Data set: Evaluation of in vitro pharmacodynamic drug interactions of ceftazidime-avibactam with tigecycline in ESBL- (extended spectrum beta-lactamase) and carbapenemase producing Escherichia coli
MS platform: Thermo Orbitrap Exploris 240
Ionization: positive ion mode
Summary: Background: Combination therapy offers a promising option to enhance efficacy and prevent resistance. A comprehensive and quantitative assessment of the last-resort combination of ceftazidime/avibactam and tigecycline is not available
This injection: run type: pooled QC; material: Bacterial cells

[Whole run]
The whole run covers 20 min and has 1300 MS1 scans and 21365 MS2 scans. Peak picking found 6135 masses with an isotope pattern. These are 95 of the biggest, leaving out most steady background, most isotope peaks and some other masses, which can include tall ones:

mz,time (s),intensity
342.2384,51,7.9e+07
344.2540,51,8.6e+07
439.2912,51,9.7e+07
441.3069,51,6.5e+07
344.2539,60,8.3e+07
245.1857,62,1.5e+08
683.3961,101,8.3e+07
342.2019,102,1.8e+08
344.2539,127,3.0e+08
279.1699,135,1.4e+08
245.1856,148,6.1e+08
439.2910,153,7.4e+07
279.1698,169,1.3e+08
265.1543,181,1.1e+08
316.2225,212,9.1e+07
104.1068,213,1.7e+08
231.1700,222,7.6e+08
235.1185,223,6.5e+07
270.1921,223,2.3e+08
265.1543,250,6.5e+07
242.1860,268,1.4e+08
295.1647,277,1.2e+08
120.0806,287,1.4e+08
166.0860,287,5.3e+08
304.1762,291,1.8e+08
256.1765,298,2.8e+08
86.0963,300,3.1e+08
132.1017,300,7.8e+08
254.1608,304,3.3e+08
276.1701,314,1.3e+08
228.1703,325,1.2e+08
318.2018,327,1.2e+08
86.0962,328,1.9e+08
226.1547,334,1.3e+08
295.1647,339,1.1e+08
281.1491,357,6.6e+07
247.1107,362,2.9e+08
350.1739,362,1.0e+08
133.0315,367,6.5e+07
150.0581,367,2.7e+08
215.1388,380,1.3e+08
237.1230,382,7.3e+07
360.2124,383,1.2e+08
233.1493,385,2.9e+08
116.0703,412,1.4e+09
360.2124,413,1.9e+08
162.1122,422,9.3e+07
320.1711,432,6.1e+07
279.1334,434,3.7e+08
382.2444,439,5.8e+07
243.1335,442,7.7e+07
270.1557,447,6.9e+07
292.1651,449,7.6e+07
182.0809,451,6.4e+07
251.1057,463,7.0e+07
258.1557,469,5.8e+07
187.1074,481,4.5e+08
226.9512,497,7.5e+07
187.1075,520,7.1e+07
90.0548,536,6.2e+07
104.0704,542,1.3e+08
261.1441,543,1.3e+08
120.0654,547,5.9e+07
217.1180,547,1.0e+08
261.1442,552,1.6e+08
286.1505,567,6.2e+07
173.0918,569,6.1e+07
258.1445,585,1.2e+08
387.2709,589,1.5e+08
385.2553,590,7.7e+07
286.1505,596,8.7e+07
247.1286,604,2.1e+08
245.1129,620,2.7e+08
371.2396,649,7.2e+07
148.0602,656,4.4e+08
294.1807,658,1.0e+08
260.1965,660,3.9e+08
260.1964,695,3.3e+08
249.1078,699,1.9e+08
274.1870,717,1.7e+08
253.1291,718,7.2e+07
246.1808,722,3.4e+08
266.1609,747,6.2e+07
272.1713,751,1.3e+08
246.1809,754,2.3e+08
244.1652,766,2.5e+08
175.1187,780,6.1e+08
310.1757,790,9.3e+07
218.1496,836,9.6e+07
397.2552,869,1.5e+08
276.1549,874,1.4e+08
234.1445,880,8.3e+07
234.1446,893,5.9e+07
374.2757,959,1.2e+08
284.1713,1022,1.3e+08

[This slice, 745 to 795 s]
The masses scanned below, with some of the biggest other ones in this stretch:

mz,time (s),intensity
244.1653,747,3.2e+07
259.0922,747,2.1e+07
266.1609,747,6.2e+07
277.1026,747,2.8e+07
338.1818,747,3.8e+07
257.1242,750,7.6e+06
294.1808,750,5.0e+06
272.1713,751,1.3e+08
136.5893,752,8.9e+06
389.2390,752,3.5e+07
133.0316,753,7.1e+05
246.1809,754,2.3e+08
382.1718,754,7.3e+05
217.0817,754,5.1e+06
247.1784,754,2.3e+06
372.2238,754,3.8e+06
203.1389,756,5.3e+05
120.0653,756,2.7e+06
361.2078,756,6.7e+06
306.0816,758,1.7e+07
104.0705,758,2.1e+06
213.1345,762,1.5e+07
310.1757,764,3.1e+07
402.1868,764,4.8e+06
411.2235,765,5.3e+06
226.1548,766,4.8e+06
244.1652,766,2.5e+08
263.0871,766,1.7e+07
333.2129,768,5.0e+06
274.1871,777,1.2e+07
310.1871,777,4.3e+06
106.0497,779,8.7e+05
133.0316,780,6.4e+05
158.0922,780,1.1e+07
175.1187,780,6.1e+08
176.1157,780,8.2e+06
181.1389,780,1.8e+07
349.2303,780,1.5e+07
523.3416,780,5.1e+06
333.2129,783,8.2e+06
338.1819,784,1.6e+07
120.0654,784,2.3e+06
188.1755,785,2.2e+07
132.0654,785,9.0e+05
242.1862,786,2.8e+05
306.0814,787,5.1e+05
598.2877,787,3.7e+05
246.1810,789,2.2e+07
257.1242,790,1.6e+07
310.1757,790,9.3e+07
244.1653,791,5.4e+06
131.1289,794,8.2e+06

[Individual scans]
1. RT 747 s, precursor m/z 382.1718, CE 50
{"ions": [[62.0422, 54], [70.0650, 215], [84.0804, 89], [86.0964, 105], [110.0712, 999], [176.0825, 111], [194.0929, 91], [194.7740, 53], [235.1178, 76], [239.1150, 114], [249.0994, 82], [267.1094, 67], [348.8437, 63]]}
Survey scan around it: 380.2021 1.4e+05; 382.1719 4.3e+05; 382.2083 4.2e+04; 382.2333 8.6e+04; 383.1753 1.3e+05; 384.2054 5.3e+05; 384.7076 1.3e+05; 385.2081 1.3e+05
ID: [M+H]+ of C16H23N5O6; a weak lead is NC(Cc1cnc[nH]1)C(=O)NC(CCC(=O)O)C(=O)N1CCCC1C(=O)O or something close to it.
Annotated peaks:
- 267.1094: C11H15N4O4+
- 239.1150: C12H17NO4+•
- 194.0929: C9H12N3O2+
- 176.0825: C9H10N3O+
- 110.0712: C5H8N3+
- 86.0964: C5H12N+
- 84.0804: C5H10N+
- 70.0650: C4H8N+

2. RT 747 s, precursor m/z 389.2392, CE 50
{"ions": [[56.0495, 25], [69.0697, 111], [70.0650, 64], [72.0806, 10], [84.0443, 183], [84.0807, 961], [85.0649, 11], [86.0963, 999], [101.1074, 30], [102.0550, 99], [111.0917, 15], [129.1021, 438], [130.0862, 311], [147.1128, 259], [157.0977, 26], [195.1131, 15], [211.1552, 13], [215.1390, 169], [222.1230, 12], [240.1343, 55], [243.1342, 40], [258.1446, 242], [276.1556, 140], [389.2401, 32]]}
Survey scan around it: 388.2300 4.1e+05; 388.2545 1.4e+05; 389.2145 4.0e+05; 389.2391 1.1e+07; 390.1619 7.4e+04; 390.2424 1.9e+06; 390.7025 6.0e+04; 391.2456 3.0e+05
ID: [M+H]+ of C17H32N4O6; a weak lead is glutamylleucyllysine, CC(C)CC(NC(=O)C(N)CCC(=O)O)C(=O)NC(CCCCN)C(=O)O or something close to it.
Chance of each structure for C17H32N4O6 [M+H]+:
- glutamylleucyllysine, CC(C)CC(NC(=O)C(N)CCC(=O)O)C(=O)NC(CCCCN)C(=O)O, p=0.21
- leucylglutamyllysine, CC(C)CC(N)C(=O)NC(CCC(=O)O)C(=O)NC(CCCCN)C(=O)O, p=0.09
- glutamylisoleucyllysine, CCC(C)C(NC(=O)C(N)CCC(=O)O)C(=O)NC(CCCCN)C(=O)O, p=0.06
- IEK, CCC(C)C(N)C(=O)NC(CCC(=O)O)C(=O)NC(CCCCN)C(=O)O, p=0.04
- something else, p=0.60
Annotated peaks:
- 389.2401: C17H33N4O6+ precursor
- 276.1556: C11H22N3O5+
- 258.1446: C11H20N3O4+
- 243.1342: C11H19N2O4+
- 240.1343: C11H18N3O3+
- 215.1390: C10H19N2O3+
- 147.1128: C6H15N2O2+
- 130.0862: C6H12NO2+
- 129.1021: C6H13N2O+
- 102.0550: C4H8NO2+
- 86.0963: C5H12N+
- 84.0807: C5H10N+
- 84.0443: C4H6NO+
- 70.0650: C4H8N+
- 69.0697: C5H9+

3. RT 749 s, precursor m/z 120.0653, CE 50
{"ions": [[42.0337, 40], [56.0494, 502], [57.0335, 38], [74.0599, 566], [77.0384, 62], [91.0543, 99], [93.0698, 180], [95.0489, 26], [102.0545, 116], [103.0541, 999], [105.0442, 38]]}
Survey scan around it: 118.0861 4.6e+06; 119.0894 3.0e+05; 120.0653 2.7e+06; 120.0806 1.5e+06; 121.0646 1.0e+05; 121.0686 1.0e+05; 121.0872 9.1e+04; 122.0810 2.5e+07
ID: The ion is C4H10NO3+.
Annotated peaks:
- 102.0545: C4H8NO2+
- 74.0599: C3H8NO+
- 56.0494: C3H6N+
- 42.0337: C2H4N+

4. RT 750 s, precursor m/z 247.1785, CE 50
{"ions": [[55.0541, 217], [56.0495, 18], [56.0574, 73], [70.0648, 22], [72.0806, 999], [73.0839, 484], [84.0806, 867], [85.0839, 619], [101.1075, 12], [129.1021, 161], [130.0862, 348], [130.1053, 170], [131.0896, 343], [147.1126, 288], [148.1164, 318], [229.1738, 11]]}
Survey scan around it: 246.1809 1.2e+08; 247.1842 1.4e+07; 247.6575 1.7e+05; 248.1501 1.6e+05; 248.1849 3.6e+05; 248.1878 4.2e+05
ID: Low-mass fragments fit 129.1021 C6H13N2O+, 84.0806 C5H10N+, 72.0806 C4H10N+, 55.0541 C4H7+. Commonly read as 84.0806 (lysine or pipecolate immonium), though other structures fit. No formula scored well. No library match. The spectrum may be mixed.

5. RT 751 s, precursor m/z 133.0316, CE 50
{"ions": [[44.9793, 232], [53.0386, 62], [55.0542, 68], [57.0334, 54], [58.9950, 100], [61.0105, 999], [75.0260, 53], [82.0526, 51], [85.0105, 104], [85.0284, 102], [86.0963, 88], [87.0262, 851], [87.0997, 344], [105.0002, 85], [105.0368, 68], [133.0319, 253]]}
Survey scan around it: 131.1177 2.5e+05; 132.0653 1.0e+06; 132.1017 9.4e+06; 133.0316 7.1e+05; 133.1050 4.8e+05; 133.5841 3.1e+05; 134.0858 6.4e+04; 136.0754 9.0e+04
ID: Ion C5H9O2S+, likely [M+H]+ of C5H8O2S; structure open.
Chance of each structure for C5H8O2S [M+H]+:
- 3-methylsulfanyloxolan-2-one, CSC1CCOC1=O, p=0.19
- something else, p=0.81
Annotated peaks:
- 133.0319: C5H9O2S+ precursor
- 105.0368: C4H9OS+
- 105.0002: C3H5O2S+
- 87.0262: C4H7S+
- 85.0284: C4H5O2+
- 85.0105: C4H5S+
- 75.0260: C3H7S+
- 61.0105: C2H5S+
- 58.9950: C2H3S+
- 57.0334: C3H5O+
- 55.0542: C4H7+
- 53.0386: C4H5+
- 44.9793: CHS+

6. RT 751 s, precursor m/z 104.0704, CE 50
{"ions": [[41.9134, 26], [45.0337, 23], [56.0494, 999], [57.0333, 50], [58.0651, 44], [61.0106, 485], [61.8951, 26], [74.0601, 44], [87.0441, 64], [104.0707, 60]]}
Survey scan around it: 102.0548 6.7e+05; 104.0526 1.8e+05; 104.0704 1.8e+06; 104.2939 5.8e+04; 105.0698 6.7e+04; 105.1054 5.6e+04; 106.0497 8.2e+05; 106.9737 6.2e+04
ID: Ion C4H10NO2+, likely [M+H]+ of C4H9NO2; structure open.
Chance of each structure for C4H9NO2 [M+H]+:
- (3-aminooxetan-3-yl)methanol, NC1(CO)COC1, p=0.11
- something else, p=0.89
Annotated peaks:
- 104.0707: C4H10NO2+ precursor
- 87.0441: C4H7O2+
- 74.0601: C3H8NO+
- 58.0651: C3H8N+
- 57.0333: C3H5O+
- 56.0494: C3H6N+

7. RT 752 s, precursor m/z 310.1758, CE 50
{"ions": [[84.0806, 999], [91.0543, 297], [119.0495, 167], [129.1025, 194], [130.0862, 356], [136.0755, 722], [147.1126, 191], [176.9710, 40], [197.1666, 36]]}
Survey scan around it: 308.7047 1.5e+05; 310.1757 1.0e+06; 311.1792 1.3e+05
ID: [M+H]+ of C15H23N3O4; probably tyrosyllysine, NCCCCC(NC(=O)C(N)Cc1ccc(O)cc1)C(=O)O or a near isomer.
Annotated peaks:
- 147.1126: C6H15N2O2+
- 136.0755: C8H10NO+
- 130.0862: C6H12NO2+
- 129.1025: C6H13N2O+
- 119.0495: C8H7O+
- 91.0543: C7H7+
- 84.0806: C5H10N+

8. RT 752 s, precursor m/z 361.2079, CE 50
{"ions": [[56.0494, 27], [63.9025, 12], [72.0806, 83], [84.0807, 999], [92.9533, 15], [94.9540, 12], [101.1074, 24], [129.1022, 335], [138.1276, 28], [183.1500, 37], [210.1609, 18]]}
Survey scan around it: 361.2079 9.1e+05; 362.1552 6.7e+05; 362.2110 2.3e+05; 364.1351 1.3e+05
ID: [M+H]+ of C15H28N4O6; a weak lead is Lys-Val-Asp, CC(C)C(NC(=O)C(N)CCCCN)C(=O)NC(CC(=O)O)C(=O)O or something close to it.
Chance of each structure for C15H28N4O6 [M+H]+:
- Lys-Val-Asp, CC(C)C(NC(=O)C(N)CCCCN)C(=O)NC(CC(=O)O)C(=O)O, p=0.46
- something else, p=0.54
Annotated peaks:
- 129.1022: C6H13N2O+
- 84.0807: C5H10N+
- 72.0806: C4H10N+

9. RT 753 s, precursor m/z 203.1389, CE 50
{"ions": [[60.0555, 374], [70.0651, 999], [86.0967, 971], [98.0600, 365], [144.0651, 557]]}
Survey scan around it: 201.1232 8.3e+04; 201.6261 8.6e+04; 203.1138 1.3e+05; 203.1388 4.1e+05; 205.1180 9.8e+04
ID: Ion C9H19N2O3+, likely [M+H]+ of C9H18N2O3; structure open.
Annotated peaks:
- 144.0651: C6H10NO3+
- 98.0600: C5H8NO+
- 86.0967: C5H12N+
- 70.0651: C4H8N+

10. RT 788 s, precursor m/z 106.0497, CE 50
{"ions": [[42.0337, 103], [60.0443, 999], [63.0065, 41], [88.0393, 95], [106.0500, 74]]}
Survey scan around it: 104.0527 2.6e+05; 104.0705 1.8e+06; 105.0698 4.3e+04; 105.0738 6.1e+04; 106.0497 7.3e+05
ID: Likely SERINE, NC(CO)C(=O)O (C3H7NO3, [M+H]+).
Chance of each structure for C3H7NO3 [M+H]+:
- SERINE, NC(CO)C(=O)O, p=0.72
- something else, p=0.28
Annotated peaks:
- 106.0500: C3H8NO3+ precursor
- 88.0393: C3H6NO2+
- 60.0443: C2H6NO+
- 42.0337: C2H4N+

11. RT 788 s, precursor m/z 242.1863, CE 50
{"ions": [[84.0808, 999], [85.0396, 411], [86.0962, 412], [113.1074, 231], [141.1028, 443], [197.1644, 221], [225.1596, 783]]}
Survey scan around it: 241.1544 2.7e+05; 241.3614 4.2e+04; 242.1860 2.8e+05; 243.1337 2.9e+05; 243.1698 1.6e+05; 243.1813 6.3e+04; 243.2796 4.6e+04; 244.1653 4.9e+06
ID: Ion C12H24N3O2+, likely [M+H]+ of C12H23N3O2; structure open.
Chance of each structure for C12H23N3O2 [M+H]+:
- 3-(4-aminobutyl)-6-(2-methylpropyl)piperazine-2,5-dione, CC(C)CC1NC(=O)C(CCCCN)NC1=O, p=0.34
- 3-(4-aminobutyl)-6-[(2S)-butan-2-yl]piperazine-2,5-dione, CCC(C)C1NC(=O)C(CCCCN)NC1=O (in silico), p=0.12
- something else, p=0.54
Annotated peaks:
- 225.1596: C12H21N2O2+
- 197.1644: C11H21N2O+
- 141.1028: C7H13N2O+
- 113.1074: C6H13N2+
- 86.0962: C5H12N+
- 85.0396: C3H5N2O+
- 84.0808: C5H10N+

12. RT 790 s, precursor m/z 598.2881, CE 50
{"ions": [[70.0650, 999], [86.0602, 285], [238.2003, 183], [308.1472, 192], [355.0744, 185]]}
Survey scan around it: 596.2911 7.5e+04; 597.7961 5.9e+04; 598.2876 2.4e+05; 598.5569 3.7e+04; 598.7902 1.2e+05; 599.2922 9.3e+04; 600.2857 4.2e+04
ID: Low-mass fragments fit 86.0602 C4H8NO+, 70.0650 C4H8N+. Commonly read as 70.0650 (proline immonium), though other structures fit. No formula scored well. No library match.

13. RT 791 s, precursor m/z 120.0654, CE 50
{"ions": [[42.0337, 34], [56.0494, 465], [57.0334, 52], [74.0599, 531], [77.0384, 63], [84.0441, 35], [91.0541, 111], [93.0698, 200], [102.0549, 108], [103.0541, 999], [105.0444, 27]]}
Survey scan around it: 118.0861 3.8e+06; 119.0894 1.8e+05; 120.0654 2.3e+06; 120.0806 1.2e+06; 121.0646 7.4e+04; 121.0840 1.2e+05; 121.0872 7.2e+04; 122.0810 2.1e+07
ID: The ion is C4H10NO3+.

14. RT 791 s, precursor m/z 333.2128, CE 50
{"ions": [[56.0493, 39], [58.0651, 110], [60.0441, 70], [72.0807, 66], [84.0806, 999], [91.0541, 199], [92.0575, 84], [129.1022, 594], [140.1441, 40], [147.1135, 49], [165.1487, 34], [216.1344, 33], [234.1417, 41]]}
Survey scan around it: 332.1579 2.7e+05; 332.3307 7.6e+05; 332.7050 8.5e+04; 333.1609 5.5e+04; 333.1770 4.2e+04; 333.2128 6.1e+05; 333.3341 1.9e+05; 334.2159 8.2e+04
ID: [M+H]+ of C14H28N4O5; a weak lead is Ser-Lys-Val, CC(C)C(NC(=O)C(CCCCN)NC(=O)C(N)CO)C(=O)O or something close to it.
Annotated peaks:
- 147.1135: C6H15N2O2+
- 129.1022: C6H13N2O+
- 91.0541: C7H7+
- 84.0806: C5H10N+
- 72.0807: C4H10N+
- 60.0441: C2H6NO+
- 58.0651: C3H8N+

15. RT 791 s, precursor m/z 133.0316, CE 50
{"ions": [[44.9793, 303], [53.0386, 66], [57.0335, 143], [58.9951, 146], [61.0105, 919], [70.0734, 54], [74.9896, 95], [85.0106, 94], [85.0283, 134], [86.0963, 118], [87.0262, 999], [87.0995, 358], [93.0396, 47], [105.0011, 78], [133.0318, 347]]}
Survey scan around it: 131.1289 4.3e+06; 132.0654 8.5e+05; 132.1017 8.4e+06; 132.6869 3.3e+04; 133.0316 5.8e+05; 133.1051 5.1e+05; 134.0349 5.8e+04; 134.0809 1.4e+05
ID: Neutral losses: CH2O2 to 87.0262, CH4S to 85.0283. Low-mass fragments fit 85.0283 C4H5O2+, 57.0335 C3H5O+, 53.0386 C4H5+. No formula scored well. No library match.

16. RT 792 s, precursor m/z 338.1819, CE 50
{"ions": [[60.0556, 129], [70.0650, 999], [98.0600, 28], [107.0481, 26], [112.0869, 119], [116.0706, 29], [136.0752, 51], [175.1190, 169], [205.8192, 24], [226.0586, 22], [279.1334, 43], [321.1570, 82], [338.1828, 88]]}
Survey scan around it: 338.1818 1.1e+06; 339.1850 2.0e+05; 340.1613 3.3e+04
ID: [M+H]+ of C15H23N5O4; a weak lead is Arginyltyrosine, N=C(N)NCCCC(N)C(=O)NC(Cc1ccc(O)cc1)C(=O)O or something close to it. Likely class: Carboxylic acids and derivatives.
Chance of each structure for C15H23N5O4 [M+H]+:
- Arginyltyrosine, N=C(N)NCCCC(N)C(=O)NC(Cc1ccc(O)cc1)C(=O)O, p=0.18
- Kyotorphin, N=C(N)NCCCC(NC(=O)C(N)Cc1ccc(O)cc1)C(=O)O, p=0.10
- something else, p=0.72
Annotated peaks:
- 338.1828: C15H24N5O4+ precursor
- 279.1334: C14H19N2O4+
- 175.1190: C6H15N4O2+
- 136.0752: C8H10NO+
- 112.0869: C5H10N3+
- 70.0650: C4H8N+

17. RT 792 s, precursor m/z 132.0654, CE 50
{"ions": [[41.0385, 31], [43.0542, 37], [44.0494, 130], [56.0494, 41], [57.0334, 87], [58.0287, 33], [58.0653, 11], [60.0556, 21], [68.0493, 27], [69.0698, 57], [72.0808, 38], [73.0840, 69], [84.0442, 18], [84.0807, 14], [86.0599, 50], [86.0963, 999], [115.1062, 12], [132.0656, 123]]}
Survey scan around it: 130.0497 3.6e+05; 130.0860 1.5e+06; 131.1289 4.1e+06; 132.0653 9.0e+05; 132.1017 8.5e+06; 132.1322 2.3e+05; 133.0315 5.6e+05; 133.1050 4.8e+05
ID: The ion is C5H10NO3+. Much of the strong signal is not assigned to this ion. The spectrum may be mixed.

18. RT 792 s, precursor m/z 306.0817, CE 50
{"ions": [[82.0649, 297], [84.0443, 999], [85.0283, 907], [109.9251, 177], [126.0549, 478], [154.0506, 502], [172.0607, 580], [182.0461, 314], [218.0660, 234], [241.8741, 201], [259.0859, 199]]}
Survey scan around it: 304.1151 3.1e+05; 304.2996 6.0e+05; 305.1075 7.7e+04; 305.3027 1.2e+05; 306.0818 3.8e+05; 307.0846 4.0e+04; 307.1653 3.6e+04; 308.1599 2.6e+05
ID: Ion C11H16NO9+, likely [M+H]+ of C11H15NO9; structure open.
Annotated peaks:
- 218.0660: C8H12NO6+
- 172.0607: C7H10NO4+
- 154.0506: C7H8NO3+
- 126.0549: C6H8NO2+
- 85.0283: C4H5O2+
- 84.0443: C4H6NO+
- 82.0649: C5H8N+

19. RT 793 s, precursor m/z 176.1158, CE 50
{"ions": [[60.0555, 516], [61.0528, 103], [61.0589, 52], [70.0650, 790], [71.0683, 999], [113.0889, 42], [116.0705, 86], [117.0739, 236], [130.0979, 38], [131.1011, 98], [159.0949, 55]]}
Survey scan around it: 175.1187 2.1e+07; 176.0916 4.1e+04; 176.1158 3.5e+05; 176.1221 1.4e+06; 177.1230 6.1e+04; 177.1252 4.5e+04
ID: Low-mass fragments fit 116.0705 C5H10NO2+, 70.0650 C4H8N+. Commonly read as 70.0650 (proline immonium), though other structures fit. No formula scored well. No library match. The spectrum may be mixed.

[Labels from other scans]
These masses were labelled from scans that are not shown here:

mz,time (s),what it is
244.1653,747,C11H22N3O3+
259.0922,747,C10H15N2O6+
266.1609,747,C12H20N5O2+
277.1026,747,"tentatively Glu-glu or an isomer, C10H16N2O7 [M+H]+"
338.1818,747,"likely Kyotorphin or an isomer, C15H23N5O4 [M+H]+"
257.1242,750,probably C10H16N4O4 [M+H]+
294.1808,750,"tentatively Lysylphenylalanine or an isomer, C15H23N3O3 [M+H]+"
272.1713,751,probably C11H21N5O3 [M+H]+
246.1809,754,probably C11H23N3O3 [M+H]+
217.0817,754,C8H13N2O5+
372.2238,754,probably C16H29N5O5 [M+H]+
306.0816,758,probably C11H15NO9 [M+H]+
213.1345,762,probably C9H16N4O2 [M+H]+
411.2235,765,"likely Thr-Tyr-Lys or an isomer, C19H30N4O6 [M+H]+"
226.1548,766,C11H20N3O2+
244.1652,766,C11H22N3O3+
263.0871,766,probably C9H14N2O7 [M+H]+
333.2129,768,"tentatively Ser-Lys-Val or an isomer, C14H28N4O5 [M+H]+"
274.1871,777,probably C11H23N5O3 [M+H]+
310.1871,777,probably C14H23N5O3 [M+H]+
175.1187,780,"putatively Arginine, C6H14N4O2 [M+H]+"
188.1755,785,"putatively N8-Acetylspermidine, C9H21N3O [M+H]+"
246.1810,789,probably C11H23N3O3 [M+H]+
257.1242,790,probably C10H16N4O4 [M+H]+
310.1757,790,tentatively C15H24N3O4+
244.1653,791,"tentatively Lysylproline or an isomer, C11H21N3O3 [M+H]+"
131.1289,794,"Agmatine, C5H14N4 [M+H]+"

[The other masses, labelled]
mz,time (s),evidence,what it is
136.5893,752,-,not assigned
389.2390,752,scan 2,"tentatively glutamylleucyllysine or an isomer, C17H32N4O6 [M+H]+"
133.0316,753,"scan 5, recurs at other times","probably C5H8O2S [M+H]+ (perhaps background, or a peak's tail)"
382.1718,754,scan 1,"tentatively NC(Cc1cnc[nH]1)C(=O)NC(CCC(=O)O)C(=O)N1CCCC1C(=O)O or an isomer, C16H23N5O6 [M+H]+"
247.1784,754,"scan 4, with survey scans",probably an isotope peak of 246.1809
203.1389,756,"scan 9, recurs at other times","probably C9H18N2O3 [M+H]+ (perhaps background, or a peak's tail)"
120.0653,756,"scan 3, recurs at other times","C4H10NO3+ (perhaps background, or a peak's tail)"
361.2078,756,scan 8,"tentatively Lys-Val-Asp or an isomer, C15H28N4O6 [M+H]+"
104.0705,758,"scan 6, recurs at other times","probably C4H9NO2 [M+H]+ (perhaps background, or a peak's tail)"
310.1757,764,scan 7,"likely tyrosyllysine or an isomer, C15H23N3O4 [M+H]+"
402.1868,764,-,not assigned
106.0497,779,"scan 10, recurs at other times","likely SERINE, C3H7NO3 [M+H]+ (perhaps background, or a peak's tail)"
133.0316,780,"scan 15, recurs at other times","not assigned (perhaps background, or a peak's tail)"
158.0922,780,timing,probably [M+H-NH3]+ of the molecule that gives 175.1187 (putatively Arginine)
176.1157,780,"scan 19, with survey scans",probably an isotope peak of 175.1187
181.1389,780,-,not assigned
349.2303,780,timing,probably [2M+H]+ of the molecule that gives 175.1187 (putatively Arginine)
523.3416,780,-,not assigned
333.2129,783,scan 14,"tentatively Ser-Lys-Val or an isomer, C14H28N4O5 [M+H]+"
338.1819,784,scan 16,"tentatively Arginyltyrosine or an isomer, C15H23N5O4 [M+H]+"
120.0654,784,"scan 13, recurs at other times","probably C4H10NO3+ (perhaps background, or a peak's tail)"
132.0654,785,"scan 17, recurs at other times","probably C5H10NO3+ (the spectrum may be mixed) (perhaps background, or a peak's tail)"
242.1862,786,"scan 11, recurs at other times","probably C12H23N3O2 [M+H]+ (perhaps background, or a peak's tail)"
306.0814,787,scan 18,probably C11H15NO9 [M+H]+
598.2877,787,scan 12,not assigned

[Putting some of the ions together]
- At 780 s, 3 masses probably come from one molecule, putatively Arginine (C6H14N4O2): 175.1187 [M+H]+, 349.2303 [2M+H]+ and 158.0922 [M+H-NH3]+.